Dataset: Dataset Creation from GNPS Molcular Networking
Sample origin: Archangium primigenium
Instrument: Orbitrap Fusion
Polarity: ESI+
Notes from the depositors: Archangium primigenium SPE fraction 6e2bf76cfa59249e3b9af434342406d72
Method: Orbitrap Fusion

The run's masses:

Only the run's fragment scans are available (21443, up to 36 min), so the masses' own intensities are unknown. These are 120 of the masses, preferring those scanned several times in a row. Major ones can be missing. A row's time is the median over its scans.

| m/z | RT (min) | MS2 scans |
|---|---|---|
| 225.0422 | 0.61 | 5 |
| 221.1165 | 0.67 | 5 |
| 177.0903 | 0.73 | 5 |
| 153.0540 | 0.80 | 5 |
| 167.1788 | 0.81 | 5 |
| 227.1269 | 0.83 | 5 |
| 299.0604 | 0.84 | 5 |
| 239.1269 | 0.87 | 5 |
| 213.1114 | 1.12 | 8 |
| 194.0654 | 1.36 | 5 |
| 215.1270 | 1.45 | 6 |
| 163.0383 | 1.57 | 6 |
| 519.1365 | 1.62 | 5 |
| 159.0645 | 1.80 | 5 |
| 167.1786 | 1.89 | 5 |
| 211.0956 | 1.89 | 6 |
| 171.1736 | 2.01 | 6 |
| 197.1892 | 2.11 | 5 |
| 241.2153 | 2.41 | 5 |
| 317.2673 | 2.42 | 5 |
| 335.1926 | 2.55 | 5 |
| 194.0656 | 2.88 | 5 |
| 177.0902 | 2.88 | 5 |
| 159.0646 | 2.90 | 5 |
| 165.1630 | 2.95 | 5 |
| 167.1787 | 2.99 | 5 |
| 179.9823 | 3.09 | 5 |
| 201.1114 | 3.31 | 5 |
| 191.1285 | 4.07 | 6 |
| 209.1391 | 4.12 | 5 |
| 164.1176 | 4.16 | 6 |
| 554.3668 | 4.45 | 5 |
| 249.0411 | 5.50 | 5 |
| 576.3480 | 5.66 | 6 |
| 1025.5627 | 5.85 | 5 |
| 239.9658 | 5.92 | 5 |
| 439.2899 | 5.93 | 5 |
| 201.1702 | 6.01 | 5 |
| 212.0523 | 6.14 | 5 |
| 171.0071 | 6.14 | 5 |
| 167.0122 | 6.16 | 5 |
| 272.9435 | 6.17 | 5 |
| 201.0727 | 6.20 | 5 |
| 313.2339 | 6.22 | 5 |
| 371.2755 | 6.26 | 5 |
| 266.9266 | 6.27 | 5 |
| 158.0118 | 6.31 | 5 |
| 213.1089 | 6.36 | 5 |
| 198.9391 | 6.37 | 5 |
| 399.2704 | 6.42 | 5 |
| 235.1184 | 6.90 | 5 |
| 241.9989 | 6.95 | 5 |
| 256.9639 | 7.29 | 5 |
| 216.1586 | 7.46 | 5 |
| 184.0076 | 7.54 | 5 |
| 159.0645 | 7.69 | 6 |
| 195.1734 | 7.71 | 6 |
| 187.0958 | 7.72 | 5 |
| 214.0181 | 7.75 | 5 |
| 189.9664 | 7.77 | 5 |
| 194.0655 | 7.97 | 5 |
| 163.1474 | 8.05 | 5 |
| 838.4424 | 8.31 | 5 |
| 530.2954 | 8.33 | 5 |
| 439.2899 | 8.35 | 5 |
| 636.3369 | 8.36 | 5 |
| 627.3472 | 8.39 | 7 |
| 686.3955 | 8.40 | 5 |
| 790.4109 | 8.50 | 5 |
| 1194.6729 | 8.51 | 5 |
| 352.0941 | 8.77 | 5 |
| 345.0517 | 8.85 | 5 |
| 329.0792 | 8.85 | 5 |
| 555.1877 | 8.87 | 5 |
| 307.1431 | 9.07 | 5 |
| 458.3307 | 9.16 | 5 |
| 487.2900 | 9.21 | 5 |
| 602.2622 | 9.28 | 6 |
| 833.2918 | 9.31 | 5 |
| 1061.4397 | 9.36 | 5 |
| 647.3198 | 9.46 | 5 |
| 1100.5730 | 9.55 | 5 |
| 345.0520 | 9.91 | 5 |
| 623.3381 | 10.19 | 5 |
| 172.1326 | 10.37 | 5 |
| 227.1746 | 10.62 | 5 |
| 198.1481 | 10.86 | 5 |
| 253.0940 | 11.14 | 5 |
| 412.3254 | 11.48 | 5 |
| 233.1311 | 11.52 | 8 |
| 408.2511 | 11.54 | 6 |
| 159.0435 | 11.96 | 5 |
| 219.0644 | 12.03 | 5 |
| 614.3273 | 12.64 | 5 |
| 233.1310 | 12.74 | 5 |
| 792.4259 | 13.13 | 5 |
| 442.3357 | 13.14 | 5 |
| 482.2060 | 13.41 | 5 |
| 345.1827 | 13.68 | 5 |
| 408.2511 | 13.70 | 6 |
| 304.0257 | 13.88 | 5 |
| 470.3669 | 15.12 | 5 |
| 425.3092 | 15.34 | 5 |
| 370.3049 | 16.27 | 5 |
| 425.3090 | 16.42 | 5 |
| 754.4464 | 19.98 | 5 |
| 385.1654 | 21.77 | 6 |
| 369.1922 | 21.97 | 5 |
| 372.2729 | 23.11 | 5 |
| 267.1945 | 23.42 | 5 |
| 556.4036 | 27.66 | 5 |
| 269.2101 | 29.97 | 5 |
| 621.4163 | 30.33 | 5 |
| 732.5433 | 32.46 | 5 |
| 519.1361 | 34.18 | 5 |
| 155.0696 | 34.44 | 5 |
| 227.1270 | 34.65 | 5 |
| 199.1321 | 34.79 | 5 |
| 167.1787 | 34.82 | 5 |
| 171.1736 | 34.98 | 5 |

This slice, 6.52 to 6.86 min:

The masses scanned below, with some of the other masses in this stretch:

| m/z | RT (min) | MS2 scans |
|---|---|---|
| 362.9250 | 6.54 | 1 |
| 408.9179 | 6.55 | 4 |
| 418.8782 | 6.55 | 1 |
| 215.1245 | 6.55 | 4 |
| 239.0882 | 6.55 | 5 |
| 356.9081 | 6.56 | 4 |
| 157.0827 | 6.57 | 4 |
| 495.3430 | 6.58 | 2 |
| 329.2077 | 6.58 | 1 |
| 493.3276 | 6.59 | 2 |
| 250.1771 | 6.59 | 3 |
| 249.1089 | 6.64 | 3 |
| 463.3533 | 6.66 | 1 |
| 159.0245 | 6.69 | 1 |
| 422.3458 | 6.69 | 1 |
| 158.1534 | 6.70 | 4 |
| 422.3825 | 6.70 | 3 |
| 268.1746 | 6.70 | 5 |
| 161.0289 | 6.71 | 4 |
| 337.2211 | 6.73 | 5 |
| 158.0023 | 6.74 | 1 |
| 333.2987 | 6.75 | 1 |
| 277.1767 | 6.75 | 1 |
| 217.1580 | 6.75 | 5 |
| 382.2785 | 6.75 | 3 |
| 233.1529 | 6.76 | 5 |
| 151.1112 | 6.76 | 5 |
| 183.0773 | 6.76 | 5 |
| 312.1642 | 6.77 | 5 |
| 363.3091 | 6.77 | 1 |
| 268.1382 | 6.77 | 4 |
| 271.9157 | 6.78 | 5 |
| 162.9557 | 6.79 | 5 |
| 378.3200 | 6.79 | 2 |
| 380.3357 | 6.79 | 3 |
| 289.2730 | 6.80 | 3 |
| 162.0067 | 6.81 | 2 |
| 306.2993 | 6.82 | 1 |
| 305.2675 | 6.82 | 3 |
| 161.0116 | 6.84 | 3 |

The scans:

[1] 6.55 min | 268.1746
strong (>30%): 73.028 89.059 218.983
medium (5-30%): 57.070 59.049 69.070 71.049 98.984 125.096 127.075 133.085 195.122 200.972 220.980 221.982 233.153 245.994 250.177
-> Likely formula C11H22O6 ([M+NH4]+, ion C11H26NO6+).
Assigned peaks: 57.070 C4H9+; 59.049 C3H7O+; 69.070 C5H9+; 71.049 C4H7O+; 73.028 C3H5O2+; 89.059 C4H9O2+; 125.096 C8H13O+; 127.075 C7H11O2+; 133.085 C6H13O3+; 195.122 C8H19O5+

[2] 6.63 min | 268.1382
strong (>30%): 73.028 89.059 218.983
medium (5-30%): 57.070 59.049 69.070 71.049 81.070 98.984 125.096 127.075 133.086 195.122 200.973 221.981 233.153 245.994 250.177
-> Likely formula C10H18O7 ([M+NH4]+, ion C10H22NO7+).
Assigned peaks: 57.070 C4H9+; 59.049 C3H7O+; 69.070 C5H9+; 71.049 C4H7O+; 73.028 C3H5O2+; 81.070 C6H9+; 89.059 C4H9O2+; 125.096 C8H13O+; 127.075 C7H11O2+; 133.086 C6H13O3+; 195.122 C8H19O5+

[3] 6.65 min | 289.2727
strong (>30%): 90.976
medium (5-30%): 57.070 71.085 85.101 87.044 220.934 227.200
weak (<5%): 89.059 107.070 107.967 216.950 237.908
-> Likely formula C17H36O3 ([M+H]+, ion C17H37O3+). Much of the strong signal is not assigned to this ion.

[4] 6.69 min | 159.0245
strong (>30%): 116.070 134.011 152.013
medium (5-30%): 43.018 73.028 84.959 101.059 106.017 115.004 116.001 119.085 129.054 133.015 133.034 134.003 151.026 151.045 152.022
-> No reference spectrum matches. Formula: undetermined. Fragments with one fitting formula: 73.028 C3H5O2+, 43.018 C2H3O+.

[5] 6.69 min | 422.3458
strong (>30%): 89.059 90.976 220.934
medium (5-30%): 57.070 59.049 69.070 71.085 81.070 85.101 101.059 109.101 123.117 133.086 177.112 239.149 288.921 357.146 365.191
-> Tentative composition C22H48NO6+. This spectrum alone may not be enough to confirm it. Much of the strong signal is not assigned to this ion.

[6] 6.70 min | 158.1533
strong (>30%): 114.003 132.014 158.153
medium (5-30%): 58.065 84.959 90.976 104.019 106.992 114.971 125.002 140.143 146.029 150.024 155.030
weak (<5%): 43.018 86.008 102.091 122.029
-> Tentative composition C9H20NO+. This spectrum alone may not be enough to confirm it. Much of the strong signal is not assigned to this ion.

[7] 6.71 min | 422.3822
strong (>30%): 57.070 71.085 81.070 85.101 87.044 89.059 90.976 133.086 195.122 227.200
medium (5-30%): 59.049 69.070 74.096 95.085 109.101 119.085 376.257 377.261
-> Tentative composition C23H52NO5+. This spectrum alone may not be enough to confirm it.
Assigned peaks: 57.070 C4H9+; 59.049 C3H7O+; 69.070 C5H9+; 71.085 C5H11+; 81.070 C6H9+; 85.101 C6H13+; 87.044 C4H7O2+; 95.085 C7H11+; 109.101 C8H13+; 119.085 C9H11+; 195.122 C8H19O5+; 227.200 C14H27O2+

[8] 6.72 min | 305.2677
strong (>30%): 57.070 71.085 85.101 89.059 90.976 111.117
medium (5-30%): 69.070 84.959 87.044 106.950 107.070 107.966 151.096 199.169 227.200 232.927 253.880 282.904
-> Likely formula C17H36O4 ([M+H]+, ion C17H37O4+).
Assigned peaks: 57.070 C4H9+; 69.070 C5H9+; 71.085 C5H11+; 85.101 C6H13+; 87.044 C4H7O2+; 107.070 C4H11O3+; 111.117 C8H15+; 151.096 C6H15O4+; 227.200 C14H27O2+

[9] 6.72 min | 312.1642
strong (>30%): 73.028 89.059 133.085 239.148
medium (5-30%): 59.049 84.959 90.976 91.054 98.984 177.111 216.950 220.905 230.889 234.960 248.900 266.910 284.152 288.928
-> Likely formula C12H22O8 ([M+NH4]+, ion C12H26NO8+).
Assigned peaks: 59.049 C3H7O+; 73.028 C3H5O2+; 89.059 C4H9O2+; 91.054 C7H7+; 133.085 C6H13O3+; 177.111 C8H17O4+; 239.148 C10H23O6+
Possible structures for C12H22O8 [M+NH4]+ (probability): 14% O=COCCOCCOCCOCCOCCOC=O (in silico); 7% O=C(O)CCOCCOCCOCCOCCC(=O)O; 79% something else

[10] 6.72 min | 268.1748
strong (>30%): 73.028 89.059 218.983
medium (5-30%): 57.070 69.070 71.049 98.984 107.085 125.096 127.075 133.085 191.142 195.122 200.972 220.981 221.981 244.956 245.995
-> Likely formula C11H22O6 ([M+NH4]+, ion C11H26NO6+).
Assigned peaks: 57.070 C4H9+; 69.070 C5H9+; 71.049 C4H7O+; 73.028 C3H5O2+; 89.059 C4H9O2+; 107.085 C8H11+; 125.096 C8H13O+; 127.075 C7H11O2+; 133.085 C6H13O3+; 195.122 C8H19O5+

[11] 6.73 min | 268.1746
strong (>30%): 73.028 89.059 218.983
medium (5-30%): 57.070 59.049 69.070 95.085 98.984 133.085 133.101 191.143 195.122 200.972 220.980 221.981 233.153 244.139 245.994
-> Likely formula C11H22O6 ([M+NH4]+, ion C11H26NO6+).
Assigned peaks: 57.070 C4H9+; 59.049 C3H7O+; 69.070 C5H9+; 73.028 C3H5O2+; 89.059 C4H9O2+; 95.085 C7H11+; 133.085 C6H13O3+; 133.101 C10H13+; 195.122 C8H19O5+

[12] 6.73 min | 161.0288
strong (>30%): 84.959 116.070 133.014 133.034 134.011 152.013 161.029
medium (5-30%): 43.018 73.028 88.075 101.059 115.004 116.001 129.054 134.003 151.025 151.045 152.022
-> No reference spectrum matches. Formula: undetermined. Losses from the precursor: CO to 133.034.

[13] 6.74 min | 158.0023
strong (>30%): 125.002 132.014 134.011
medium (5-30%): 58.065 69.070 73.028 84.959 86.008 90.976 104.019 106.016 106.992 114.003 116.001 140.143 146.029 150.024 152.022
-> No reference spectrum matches. Formula: undetermined.

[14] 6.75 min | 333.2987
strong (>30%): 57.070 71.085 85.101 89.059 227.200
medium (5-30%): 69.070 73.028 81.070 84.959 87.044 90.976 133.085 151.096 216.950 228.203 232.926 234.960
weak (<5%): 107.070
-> Ion formula C19H41O4+; adduct and structure open. Class: Organooxygen compounds.
Assigned peaks: 57.070 C4H9+; 69.070 C5H9+; 71.085 C5H11+; 73.028 C3H5O2+; 81.070 C6H9+; 85.101 C6H13+; 87.044 C4H7O2+; 107.070 C4H11O3+; 151.096 C6H15O4+

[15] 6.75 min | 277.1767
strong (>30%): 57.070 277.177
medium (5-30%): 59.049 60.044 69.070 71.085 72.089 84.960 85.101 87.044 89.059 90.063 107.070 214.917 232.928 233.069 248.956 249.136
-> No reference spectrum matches. Formula: undetermined. Fragments with one fitting formula: 107.070 C4H11O3+, 89.059 C4H9O2+, 87.044 C4H7O2+, 85.101 C6H13+, 71.085 C5H11+, 69.070 C5H9+, 60.044 C2H6NO+, 59.049 C3H7O+, 57.070 C4H9+.

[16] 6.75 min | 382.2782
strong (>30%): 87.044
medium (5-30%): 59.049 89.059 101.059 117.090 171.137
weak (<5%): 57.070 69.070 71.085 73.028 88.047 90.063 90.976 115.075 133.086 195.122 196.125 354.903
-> Likely formula C18H36O7 ([M+NH4]+, ion C18H40NO7+).
Assigned peaks: 57.070 C4H9+; 59.049 C3H7O+; 87.044 C4H7O2+; 89.059 C4H9O2+; 101.059 C5H9O2+; 117.090 C6H13O2+; 133.086 C6H13O3+; 171.137 C10H19O2+

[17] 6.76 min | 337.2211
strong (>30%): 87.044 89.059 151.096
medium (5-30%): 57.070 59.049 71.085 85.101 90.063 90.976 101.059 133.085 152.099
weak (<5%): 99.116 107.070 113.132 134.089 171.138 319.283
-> Likely formula C16H32O7 ([M+H]+, ion C16H33O7+).
Assigned peaks: 57.070 C4H9+; 59.049 C3H7O+; 71.085 C5H11+; 85.101 C6H13+; 87.044 C4H7O2+; 89.059 C4H9O2+; 101.059 C5H9O2+; 107.070 C4H11O3+; 133.085 C6H13O3+; 151.096 C6H15O4+; 171.138 C10H19O2+

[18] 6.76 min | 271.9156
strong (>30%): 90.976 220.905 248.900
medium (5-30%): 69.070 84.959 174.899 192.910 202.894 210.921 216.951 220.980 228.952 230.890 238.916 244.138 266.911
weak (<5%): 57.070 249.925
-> Likely inorganic or metal-containing ion.

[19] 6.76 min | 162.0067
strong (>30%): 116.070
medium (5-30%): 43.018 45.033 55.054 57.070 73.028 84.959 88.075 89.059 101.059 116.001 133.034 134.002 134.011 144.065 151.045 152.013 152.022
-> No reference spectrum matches. Formula: undetermined. Losses from the precursor: CO to 134.011. Fragments with one fitting formula: 73.028 C3H5O2+, 45.033 C2H5O+, 43.018 C2H3O+.

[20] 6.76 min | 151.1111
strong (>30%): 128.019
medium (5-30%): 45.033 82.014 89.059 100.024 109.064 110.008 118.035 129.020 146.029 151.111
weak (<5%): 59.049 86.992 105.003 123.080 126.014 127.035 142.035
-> Ion formula C10H15O+; adduct and structure open. Much of the strong signal is not assigned to this ion.

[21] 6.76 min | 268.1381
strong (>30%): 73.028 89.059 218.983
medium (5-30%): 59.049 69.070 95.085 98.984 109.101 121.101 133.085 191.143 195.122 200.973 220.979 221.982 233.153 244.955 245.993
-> Likely formula C10H18O7 ([M+NH4]+, ion C10H22NO7+).
Assigned peaks: 59.049 C3H7O+; 69.070 C5H9+; 73.028 C3H5O2+; 89.059 C4H9O2+; 95.085 C7H11+; 109.101 C8H13+; 121.101 C9H13+; 133.085 C6H13O3+; 195.122 C8H19O5+

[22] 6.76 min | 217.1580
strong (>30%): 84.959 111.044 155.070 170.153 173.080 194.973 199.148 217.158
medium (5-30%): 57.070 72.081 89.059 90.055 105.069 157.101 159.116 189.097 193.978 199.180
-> Tentative composition C15H21O+. A better scan would help confirm this.

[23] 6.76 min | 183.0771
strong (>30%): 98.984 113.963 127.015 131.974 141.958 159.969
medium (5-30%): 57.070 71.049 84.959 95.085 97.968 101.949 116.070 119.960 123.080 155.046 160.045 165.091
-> Tentative composition C6H16O4P+. Much of the strong signal is not assigned to this ion.

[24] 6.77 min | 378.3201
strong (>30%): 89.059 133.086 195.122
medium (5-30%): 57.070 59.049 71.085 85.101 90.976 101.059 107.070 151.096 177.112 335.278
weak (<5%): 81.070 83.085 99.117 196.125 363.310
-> Ion formula C20H44NO5+; adduct and structure open.
Assigned peaks: 57.070 C4H9+; 59.049 C3H7O+; 71.085 C5H11+; 85.101 C6H13+; 99.117 C7H15+; 101.059 C5H9O2+; 107.070 C4H11O3+; 151.096 C6H15O4+; 195.122 C8H19O5+; 335.278 C18H39O5+

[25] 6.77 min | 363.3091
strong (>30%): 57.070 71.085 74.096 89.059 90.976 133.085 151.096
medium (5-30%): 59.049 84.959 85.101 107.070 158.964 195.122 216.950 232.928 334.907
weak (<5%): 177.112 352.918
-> Tentatively 2-[2-[2-[2-(5-methylundecoxy)ethoxy]ethoxy]ethoxy]ethanol, CCCCCCC(C)CCCCOCCOCCOCCOCCO or a related isomer (C20H42O5, [M+H]+). Class: Organooxygen compounds.
Assigned peaks: 57.070 C4H9+; 59.049 C3H7O+; 71.085 C5H11+; 85.101 C6H13+; 107.070 C4H11O3+; 151.096 C6H15O4+; 195.122 C8H19O5+

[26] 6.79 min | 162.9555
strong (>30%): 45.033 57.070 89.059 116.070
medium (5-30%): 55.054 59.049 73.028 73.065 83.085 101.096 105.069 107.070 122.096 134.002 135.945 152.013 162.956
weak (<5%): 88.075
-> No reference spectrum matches. Formula: undetermined.

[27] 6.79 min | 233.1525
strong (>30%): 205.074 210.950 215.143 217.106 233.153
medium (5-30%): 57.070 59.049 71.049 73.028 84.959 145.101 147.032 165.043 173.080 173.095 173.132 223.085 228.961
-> Tentative composition C15H21O2+.

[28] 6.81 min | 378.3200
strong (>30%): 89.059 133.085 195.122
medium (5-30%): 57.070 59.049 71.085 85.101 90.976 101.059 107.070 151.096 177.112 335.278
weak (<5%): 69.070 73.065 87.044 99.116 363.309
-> Ion formula C20H44NO5+; adduct and structure open. Class: Organooxygen compounds.
Assigned peaks: 57.070 C4H9+; 59.049 C3H7O+; 71.085 C5H11+; 85.101 C6H13+; 87.044 C4H7O2+; 101.059 C5H9O2+; 107.070 C4H11O3+; 151.096 C6H15O4+; 195.122 C8H19O5+; 335.278 C18H39O5+

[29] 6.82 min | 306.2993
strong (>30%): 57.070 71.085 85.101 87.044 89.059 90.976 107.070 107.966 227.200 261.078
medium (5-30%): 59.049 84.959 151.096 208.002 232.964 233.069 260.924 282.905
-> Likely formula C17H36O3 ([M+NH4]+, ion C17H40NO3+).
Assigned peaks: 57.070 C4H9+; 59.049 C3H7O+; 71.085 C5H11+; 85.101 C6H13+; 87.044 C4H7O2+; 107.070 C4H11O3+

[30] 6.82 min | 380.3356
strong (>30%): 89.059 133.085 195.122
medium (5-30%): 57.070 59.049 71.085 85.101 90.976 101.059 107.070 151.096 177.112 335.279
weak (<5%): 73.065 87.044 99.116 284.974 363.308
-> Likely 3,6,9,12-Tetraoxatetracosan-1-ol, CCCCCCCCCCCCOCCOCCOCCOCCO or a close isomer (C20H42O5, [M+NH4]+).
Assigned peaks: 57.070 C4H9+; 59.049 C3H7O+; 71.085 C5H11+; 85.101 C6H13+; 87.044 C4H7O2+; 99.116 C7H15+; 101.059 C5H9O2+; 107.070 C4H11O3+; 151.096 C6H15O4+; 195.122 C8H19O5+; 335.279 C18H39O5+; 363.308 C20H43O5+

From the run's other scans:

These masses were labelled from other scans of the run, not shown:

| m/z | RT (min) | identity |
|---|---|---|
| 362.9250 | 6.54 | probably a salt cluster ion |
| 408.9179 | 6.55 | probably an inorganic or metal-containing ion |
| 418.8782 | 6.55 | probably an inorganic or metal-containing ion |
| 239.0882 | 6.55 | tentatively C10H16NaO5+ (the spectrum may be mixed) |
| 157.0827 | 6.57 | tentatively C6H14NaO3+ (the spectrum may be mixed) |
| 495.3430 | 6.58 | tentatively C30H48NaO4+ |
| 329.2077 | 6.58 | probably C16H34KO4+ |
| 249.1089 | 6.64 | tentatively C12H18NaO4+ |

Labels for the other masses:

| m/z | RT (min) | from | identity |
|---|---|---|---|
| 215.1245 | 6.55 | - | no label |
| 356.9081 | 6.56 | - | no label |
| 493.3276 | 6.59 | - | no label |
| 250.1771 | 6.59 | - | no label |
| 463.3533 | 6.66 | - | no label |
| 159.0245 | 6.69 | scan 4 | no label |
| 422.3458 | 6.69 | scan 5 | tentatively C22H48NO6+ (the spectrum may be mixed) |
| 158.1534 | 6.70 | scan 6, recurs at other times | tentatively C9H20NO+ (the spectrum may be mixed) (perhaps background, or a peak's tail) |
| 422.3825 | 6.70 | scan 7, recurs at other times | tentatively C23H52NO5+ (perhaps background, or a peak's tail) |
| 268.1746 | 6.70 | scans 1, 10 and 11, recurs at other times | probably C11H22O6 [M+NH4]+ (perhaps background, or a peak's tail) |
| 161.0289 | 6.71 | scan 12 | no label |
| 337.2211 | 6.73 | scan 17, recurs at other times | probably C16H32O7 [M+H]+ (perhaps background, or a peak's tail) |
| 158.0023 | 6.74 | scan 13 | no label |
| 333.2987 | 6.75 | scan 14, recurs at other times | C19H41O4+ (perhaps background, or a peak's tail) |
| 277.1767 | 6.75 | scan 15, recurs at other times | no label (perhaps background, or a peak's tail) |
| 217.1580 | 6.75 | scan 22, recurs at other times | tentatively C15H21O+ (perhaps background, or a peak's tail) |
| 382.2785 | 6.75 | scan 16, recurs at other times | probably C18H36O7 [M+NH4]+ (perhaps background, or a peak's tail) |
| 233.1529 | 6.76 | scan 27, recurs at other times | tentatively C15H21O2+ (perhaps background, or a peak's tail) |
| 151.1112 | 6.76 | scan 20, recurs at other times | probably C10H15O+ (the spectrum may be mixed) (perhaps background, or a peak's tail) |
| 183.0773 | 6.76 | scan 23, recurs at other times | tentatively C6H16O4P+ (the spectrum may be mixed) (perhaps background, or a peak's tail) |
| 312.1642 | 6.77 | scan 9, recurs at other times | probably C12H22O8 [M+NH4]+ (perhaps background, or a peak's tail) |
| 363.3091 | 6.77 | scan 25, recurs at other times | tentatively 2-[2-[2-[2-(5-methylundecoxy)ethoxy]ethoxy]ethoxy]ethanol or an isomer, C20H42O5 [M+H]+, usually a lab contaminant (perhaps background, or a peak's tail) |
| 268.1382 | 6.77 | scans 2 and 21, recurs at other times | probably C10H18O7 [M+NH4]+ (perhaps background, or a peak's tail) |
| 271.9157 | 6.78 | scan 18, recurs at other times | probably an inorganic or metal-containing ion (perhaps background, or a peak's tail) |
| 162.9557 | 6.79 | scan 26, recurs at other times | no label (perhaps background, or a peak's tail) |
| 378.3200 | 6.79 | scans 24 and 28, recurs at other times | C20H44NO5+ (perhaps background, or a peak's tail) |
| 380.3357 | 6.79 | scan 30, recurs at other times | likely 3,6,9,12-Tetraoxatetracosan-1-ol or an isomer, C20H42O5 [M+NH4]+, usually a lab contaminant (perhaps background, or a peak's tail) |
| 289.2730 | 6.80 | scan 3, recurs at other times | probably C17H36O3 [M+H]+ (the spectrum may be mixed) (perhaps background, or a peak's tail) |
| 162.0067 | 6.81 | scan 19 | no label |
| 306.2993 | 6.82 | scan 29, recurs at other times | probably C17H36O3 [M+NH4]+ (perhaps background, or a peak's tail) |
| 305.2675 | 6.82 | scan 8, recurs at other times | probably C17H36O4 [M+H]+ (perhaps background, or a peak's tail) |
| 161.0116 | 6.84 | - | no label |